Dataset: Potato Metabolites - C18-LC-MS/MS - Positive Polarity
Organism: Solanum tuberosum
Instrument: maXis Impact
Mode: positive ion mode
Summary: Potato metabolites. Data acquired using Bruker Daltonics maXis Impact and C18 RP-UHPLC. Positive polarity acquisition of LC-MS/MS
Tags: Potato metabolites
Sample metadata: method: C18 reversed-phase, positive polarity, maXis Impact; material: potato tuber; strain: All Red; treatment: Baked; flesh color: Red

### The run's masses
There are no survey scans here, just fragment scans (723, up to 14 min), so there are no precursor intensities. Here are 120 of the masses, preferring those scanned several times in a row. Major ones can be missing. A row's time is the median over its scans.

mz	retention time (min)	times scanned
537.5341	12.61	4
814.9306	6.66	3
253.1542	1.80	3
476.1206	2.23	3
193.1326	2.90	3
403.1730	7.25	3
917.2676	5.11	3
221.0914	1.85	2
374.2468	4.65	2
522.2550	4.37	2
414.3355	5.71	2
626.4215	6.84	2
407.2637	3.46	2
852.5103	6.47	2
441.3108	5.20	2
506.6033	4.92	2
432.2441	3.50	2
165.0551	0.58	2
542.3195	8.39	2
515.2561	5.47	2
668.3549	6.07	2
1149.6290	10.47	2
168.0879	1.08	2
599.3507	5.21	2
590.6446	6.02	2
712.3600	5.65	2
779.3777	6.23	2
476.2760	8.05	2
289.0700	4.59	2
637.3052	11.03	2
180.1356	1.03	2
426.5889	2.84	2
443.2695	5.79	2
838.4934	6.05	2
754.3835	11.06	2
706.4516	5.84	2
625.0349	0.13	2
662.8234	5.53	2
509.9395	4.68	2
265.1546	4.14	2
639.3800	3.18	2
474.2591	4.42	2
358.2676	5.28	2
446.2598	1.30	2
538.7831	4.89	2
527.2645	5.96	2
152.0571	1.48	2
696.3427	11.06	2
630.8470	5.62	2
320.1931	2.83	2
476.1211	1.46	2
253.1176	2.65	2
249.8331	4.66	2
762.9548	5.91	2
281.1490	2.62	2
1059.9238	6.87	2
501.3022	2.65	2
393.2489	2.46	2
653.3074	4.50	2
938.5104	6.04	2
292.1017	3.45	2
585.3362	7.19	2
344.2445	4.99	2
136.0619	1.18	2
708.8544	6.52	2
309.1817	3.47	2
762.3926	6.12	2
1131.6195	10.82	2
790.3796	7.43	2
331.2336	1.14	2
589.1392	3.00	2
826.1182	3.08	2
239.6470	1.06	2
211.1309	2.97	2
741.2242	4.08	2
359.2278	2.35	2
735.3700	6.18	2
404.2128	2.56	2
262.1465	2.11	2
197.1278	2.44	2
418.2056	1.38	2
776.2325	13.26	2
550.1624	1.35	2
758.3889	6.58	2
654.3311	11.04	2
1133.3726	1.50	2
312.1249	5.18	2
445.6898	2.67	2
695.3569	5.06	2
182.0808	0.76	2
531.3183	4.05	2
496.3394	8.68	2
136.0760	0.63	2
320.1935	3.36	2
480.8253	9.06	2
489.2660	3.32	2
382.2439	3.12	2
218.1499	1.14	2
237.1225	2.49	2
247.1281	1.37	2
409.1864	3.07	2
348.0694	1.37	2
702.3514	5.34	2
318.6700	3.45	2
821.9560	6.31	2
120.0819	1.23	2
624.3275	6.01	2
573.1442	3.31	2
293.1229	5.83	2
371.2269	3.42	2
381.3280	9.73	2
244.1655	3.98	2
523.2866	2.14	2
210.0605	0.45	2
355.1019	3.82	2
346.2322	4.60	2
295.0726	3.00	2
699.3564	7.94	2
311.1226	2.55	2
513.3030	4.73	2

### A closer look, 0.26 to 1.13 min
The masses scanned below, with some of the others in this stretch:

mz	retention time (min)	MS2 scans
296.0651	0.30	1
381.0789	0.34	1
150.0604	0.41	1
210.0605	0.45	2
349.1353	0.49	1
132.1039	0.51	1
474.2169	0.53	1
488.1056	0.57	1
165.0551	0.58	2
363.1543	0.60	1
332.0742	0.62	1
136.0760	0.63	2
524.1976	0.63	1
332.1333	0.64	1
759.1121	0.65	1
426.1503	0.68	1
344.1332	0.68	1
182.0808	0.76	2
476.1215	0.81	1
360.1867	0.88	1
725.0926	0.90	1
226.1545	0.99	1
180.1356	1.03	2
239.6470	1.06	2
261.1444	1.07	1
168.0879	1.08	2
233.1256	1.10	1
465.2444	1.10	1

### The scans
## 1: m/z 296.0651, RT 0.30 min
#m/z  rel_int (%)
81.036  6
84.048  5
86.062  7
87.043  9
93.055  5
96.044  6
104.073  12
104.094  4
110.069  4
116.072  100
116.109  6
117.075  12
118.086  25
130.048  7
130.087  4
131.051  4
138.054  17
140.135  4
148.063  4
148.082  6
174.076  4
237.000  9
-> Tentatively Glycero-3-phosphocholine, C[N+](C)(C)CCOP(=O)([O-])OCC(O)CO (C8H20NO6P, [M+K]+). A better scan would help confirm this. (p = 0.69).
Structure candidates for C8H20NO6P [M+K]+, most likely first: Glycero-3-phosphocholine, C[N+](C)(C)CCOP(=O)([O-])OCC(O)CO 0.69; none of these 0.31
Peaks: 130.087 = C6H12NO2+; 118.086 = C5H12NO2+; 116.072 = C5H10NO2+; 96.044 = C5H6NO+; 93.055 = C3H9O3+

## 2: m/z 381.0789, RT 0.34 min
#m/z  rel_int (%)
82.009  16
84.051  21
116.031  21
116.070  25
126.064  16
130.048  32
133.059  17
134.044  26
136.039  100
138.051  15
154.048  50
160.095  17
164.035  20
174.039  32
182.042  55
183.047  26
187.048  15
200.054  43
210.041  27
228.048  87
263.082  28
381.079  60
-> Low-mass fragments fit 116.070 C5H10NO2+.

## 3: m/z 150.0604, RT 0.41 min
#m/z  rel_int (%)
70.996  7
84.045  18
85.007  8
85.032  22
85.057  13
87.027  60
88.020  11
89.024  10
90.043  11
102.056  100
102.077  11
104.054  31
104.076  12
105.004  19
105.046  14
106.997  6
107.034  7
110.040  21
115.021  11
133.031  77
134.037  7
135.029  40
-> Precursor loses CH2O2 to 104.054. Low-mass fragments fit 102.056 C4H8NO2+.

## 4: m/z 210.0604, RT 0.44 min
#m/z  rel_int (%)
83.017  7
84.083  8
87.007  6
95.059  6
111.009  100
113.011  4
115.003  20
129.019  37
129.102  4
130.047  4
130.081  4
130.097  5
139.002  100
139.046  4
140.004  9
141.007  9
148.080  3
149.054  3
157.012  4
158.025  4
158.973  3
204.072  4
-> [M+NH4]+ of C6H8O7, probably Citric acid, O=C(O)CC(O)(CC(=O)O)C(=O)O. (p = 0.76). Class: Carboxylic acids and derivatives.
Structure candidates for C6H8O7 [M+NH4]+, most likely first: Citric acid, O=C(O)CC(O)(CC(=O)O)C(=O)O 0.76; none of these 0.24
Peaks: 129.019 = C5H5O4+; 115.003 = C4H3O4+; 111.009 = C5H3O3+; 87.007 = C3H3O3+

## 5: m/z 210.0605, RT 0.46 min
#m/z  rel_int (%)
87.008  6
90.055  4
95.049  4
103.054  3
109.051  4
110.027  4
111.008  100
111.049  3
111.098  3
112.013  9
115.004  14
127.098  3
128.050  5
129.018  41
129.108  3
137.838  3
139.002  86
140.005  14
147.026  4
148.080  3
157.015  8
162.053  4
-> [M+NH4]+ of C6H8O7, probably Citric acid, O=C(O)CC(O)(CC(=O)O)C(=O)O. (p = 0.78). Class: Carboxylic acids and derivatives.
Structure candidates for C6H8O7 [M+NH4]+, most likely first: Citric acid, O=C(O)CC(O)(CC(=O)O)C(=O)O 0.78; none of these 0.22
Peaks: 129.018 = C5H5O4+; 111.008 = C5H3O3+; 87.008 = C3H3O3+

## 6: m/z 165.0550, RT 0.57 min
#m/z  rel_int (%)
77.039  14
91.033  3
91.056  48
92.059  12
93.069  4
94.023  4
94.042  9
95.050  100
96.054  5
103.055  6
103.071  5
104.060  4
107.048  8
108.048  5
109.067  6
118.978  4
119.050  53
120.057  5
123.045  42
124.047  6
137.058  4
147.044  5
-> The ion is C9H9O3+. (p = 1.00).
Peaks: 147.044 = C9H7O2+ (H2O lost); 123.045 = C7H7O2+ (C2H2O lost); 119.050 = C8H7O+ (CH2O2 lost); 107.048 = C7H7O+ (C2H2O2 lost); 103.055 = C8H7+ (CH2O3 lost); 95.050 = C6H7O+ (C3H2O2 lost); 91.056 = C7H7+ (C2H2O3 lost); 77.039 = C6H5+ (C3H4O3 lost)

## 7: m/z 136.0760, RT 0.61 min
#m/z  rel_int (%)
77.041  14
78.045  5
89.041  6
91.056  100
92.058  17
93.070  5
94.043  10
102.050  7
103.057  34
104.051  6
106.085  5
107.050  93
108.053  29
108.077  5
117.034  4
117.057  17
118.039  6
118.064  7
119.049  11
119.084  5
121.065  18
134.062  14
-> The ion is C8H10NO+. A better scan would help confirm this.

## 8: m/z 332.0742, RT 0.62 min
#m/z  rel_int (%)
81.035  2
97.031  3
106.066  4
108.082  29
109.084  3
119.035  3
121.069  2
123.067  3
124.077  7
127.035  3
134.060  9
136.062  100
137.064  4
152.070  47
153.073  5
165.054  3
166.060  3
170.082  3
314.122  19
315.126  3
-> C10H15N5O6P+; most likely C10H14N5O6P as [M+H]+. No structure assigned. (p = 0.94).
Structure candidates for C10H14N5O6P [M+H]+, most likely first: Deoxyadenosine monophosphate, Nc1ncnc2c1ncn2C1CC(O)C(COP(=O)(O)O)O1 0.26; Nc1ncnc2c1ncn2C1CC(OP(=O)(O)O)C(CO)O1 0.05; Nc1ncnc2c1ncn2C1OC(CO[PH](=O)O)C(O)C1O (in silico) 0.03; none of these 0.66
Peaks: 136.062 = C5H6N5+; 124.077 = C7H10NO+; 108.082 = C7H10N+; 106.066 = C7H8N+

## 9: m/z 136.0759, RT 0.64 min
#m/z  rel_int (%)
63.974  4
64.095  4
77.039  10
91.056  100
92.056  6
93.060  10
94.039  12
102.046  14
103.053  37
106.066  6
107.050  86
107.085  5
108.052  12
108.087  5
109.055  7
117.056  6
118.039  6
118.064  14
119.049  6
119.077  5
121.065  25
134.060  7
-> The ion is C8H10NO+. (p = 1.00).
Peaks: 119.049 = C8H7O+ (NH3 lost); 107.050 = C7H7O+ (CH3N lost); 106.066 = C7H8N+ (CH2O lost); 102.046 = C8H6+•; 91.056 = C7H7+ (CH3NO lost); 77.039 = C6H5+ (C2H5NO lost)

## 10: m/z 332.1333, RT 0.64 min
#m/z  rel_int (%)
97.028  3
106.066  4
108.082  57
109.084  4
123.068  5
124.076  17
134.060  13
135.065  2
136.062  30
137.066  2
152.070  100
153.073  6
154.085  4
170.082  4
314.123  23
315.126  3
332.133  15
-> [M+H]+ of C14H21NO8; a weak lead is Pyridoxine + O-Hex, Cc1ncc(COC2OC(CO)C(O)C(O)C2O)c(CO)c1O or something close to it. (p = 0.66). Class: Pyridines and derivatives.
Structure candidates for C14H21NO8 [M+H]+, most likely first: Pyridoxine + O-Hex, Cc1ncc(COC2OC(CO)C(O)C(O)C2O)c(CO)c1O 0.24; Cc1ncc(COCC2OC(O)C(O)C(O)C2O)c(CO)c1O 0.06; Cc1ncc(COC2(CO)OC(CO)C(O)C2O)c(CO)c1O 0.04; none of these 0.66
Peaks: 332.133 = precursor; 314.123 = C14H20NO7+ (H2O lost); 170.082 = C8H12NO3+; 152.070 = C8H10NO2+; 134.060 = C8H8NO+; 124.076 = C7H10NO+; 108.082 = C7H10N+; 106.066 = C7H8N+

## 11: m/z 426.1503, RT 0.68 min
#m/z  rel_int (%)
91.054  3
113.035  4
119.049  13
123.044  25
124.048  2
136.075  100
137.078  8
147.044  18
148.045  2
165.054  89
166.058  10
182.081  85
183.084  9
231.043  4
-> Ranked ion formulas (unconfirmed): C18H24N3O9+ 0.25.

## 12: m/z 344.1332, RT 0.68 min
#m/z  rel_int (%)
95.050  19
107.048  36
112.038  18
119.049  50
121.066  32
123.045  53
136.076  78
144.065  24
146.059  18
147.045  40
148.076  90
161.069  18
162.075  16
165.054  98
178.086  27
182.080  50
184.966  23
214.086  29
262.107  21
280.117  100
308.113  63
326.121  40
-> The ion is C15H22NO8+. (p = 1.00). Class: Carboxylic acids and derivatives.
Peaks: 326.121 = C15H20NO7+ (H2O lost); 308.113 = C15H18NO6+ (2 H2O lost); 280.117 = C14H18NO5+ (CH2O2 + H2O lost); 262.107 = C14H16NO4+; 214.086 = C13H12NO2+; 178.086 = C10H12NO2+; 165.054 = C9H9O3+; 148.076 = C9H10NO+; 147.045 = C9H7O2+; 144.065 = C6H10NO3+; 136.076 = C8H10NO+; 123.045 = C7H7O2+; 121.066 = C8H9O+; 119.049 = C8H7O+; 95.050 = C6H7O+

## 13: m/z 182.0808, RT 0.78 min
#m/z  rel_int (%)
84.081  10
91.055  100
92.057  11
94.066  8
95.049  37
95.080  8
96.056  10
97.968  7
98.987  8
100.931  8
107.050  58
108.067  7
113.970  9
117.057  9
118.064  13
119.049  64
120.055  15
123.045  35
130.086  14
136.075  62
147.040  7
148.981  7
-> Tentative: Tyrosine (C9H11NO3, [M+H]+), NC(Cc1ccc(O)cc1)C(=O)O, or a close isomer. The isomer 3-Hydroxyphenylalanine (NC(Cc1cccc(O)c1)C(=O)O) fits about as well. Class: Organic acids and derivatives / Carboxylic acids and derivatives.
Peaks: 136.075 = C8H10NO+ (CH2O2 lost); 123.045 = C7H7O2+ (C2H5NO lost); 119.049 = C8H7O+ (CH5NO2 lost); 107.050 = C7H7O+ (C2H5NO2 lost); 95.049 = C6H7O+ (C3H5NO2 lost); 91.055 = C7H7+ (C2H5NO3 lost)

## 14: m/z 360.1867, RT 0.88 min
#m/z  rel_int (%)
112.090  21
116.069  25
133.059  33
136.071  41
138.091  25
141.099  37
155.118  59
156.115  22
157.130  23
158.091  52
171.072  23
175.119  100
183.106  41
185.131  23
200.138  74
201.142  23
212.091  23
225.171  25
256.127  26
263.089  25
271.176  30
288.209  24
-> No confident match or formula.

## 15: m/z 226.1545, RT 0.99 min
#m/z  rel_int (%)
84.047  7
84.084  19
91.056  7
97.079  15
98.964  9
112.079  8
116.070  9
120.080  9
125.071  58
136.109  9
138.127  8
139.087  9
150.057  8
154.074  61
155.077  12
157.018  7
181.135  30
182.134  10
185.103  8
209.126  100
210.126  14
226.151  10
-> Best ion formula, uncertain: C11H20N3O2+.

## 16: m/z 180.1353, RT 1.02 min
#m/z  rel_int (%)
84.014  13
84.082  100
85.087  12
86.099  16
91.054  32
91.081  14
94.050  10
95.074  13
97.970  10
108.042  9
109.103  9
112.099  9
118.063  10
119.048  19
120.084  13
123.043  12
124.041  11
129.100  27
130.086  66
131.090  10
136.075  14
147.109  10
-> Low-mass fragments fit 84.082 C5H10N+. Possible markers: 84.082 (lysine or pipecolate immonium).

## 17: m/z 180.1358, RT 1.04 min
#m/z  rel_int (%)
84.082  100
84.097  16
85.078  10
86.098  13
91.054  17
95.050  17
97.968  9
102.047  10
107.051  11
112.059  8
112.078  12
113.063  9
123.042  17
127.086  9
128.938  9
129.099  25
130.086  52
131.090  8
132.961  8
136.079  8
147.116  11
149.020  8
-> Low-mass fragments fit 86.098 C5H12N+, 84.082 C5H10N+. Possible markers: 84.082 (lysine or pipecolate immonium).

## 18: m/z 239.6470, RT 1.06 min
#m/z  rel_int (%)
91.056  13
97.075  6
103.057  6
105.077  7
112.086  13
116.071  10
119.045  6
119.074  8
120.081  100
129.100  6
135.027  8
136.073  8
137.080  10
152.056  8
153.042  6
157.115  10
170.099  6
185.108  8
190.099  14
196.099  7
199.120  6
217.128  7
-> Unassigned.

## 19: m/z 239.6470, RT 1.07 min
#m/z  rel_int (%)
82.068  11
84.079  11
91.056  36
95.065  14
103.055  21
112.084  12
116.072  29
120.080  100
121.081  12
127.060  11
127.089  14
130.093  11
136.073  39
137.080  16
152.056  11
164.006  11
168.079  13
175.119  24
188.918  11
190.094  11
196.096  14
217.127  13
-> Unassigned.

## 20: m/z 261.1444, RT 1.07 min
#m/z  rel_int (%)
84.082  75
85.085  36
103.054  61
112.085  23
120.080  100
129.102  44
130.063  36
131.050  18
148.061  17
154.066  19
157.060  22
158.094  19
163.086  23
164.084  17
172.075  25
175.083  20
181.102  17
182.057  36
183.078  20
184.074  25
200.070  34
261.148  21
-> No annotation.

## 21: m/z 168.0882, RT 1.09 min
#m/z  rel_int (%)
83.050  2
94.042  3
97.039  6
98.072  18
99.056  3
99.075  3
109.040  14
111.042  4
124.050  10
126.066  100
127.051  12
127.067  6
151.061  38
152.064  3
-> C6H10N5O+; most likely C6H9N5O as [M+H]+. No structure assigned. (p = 1.00). Class: Diazines.
Peaks: 151.061 = C6H7N4O+ (NH3 lost); 126.066 = C5H8N3O+ (CH2N2 lost); 124.050 = C5H6N3O+ (CH4N2 lost); 109.040 = C5H5N2O+ (CH5N3 lost); 97.039 = C4H5N2O+ (C2H5N3 lost)

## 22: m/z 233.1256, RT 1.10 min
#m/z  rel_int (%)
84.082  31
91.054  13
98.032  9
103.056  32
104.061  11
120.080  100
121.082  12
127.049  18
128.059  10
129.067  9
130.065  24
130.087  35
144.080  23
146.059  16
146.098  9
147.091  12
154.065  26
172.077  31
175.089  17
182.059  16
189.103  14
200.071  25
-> Low-mass fragments fit 91.054 C7H7+, 84.082 C5H10N+. Possible markers: 84.082 (lysine or pipecolate immonium).

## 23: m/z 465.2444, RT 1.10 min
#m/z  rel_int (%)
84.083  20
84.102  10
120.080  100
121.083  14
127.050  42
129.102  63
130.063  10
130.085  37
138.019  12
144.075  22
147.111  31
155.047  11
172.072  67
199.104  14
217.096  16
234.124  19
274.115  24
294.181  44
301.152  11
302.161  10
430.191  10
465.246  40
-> C21H33N6O6+; most likely C21H32N6O6 as [M+H]+. No structure assigned. (p = 0.86). Class: Polypeptides. A better scan would help confirm this.
Structure candidates for C21H32N6O6 [M+H]+, most likely first: NCCCCC(NC(=O)C(Cc1ccccc1)NC(=O)C(CC(N)=O)NC(=O)CN)C(=O)O (in silico) 0.17; none of these 0.83
Peaks: 465.246 = precursor; 294.181 = C15H24N3O3+; 274.115 = C9H16N5O5+; 234.124 = C12H16N3O2+; 217.096 = C12H13N2O2+; 199.104 = C4H15N4O5+; 172.072 = C6H10N3O3+; 155.047 = C9H5N3+•; 138.019 = C6H4NO3+; 127.050 = C5H7N2O2+

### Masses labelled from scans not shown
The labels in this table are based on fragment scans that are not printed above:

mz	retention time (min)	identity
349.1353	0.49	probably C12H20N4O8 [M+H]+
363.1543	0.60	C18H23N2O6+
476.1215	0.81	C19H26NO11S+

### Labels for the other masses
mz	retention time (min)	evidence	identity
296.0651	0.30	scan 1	tentatively Glycero-3-phosphocholine, C8H20NO6P [M+K]+
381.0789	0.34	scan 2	not assigned
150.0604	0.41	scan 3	not assigned
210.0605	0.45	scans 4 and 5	likely Citric acid, C6H8O7 [M+NH4]+
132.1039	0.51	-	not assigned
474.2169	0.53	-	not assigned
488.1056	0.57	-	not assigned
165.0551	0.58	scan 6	C9H9O3+
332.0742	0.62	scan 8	probably C10H14N5O6P [M+H]+
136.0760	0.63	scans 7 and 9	probably C8H10NO+
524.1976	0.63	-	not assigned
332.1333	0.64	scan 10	tentatively Pyridoxine + O-Hex or an isomer, C14H21NO8 [M+H]+
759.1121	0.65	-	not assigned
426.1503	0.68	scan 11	not assigned
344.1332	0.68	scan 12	C15H22NO8+
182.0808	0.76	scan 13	tentatively Tyrosine or an isomer, C9H11NO3 [M+H]+
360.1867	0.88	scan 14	not assigned
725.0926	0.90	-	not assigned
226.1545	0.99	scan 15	tentatively C11H20N3O2+
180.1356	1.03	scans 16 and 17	not assigned
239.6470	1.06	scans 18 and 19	not assigned
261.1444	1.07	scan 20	not assigned
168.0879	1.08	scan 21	probably C6H9N5O [M+H]+
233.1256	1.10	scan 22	not assigned
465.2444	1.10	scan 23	probably C21H32N6O6 [M+H]+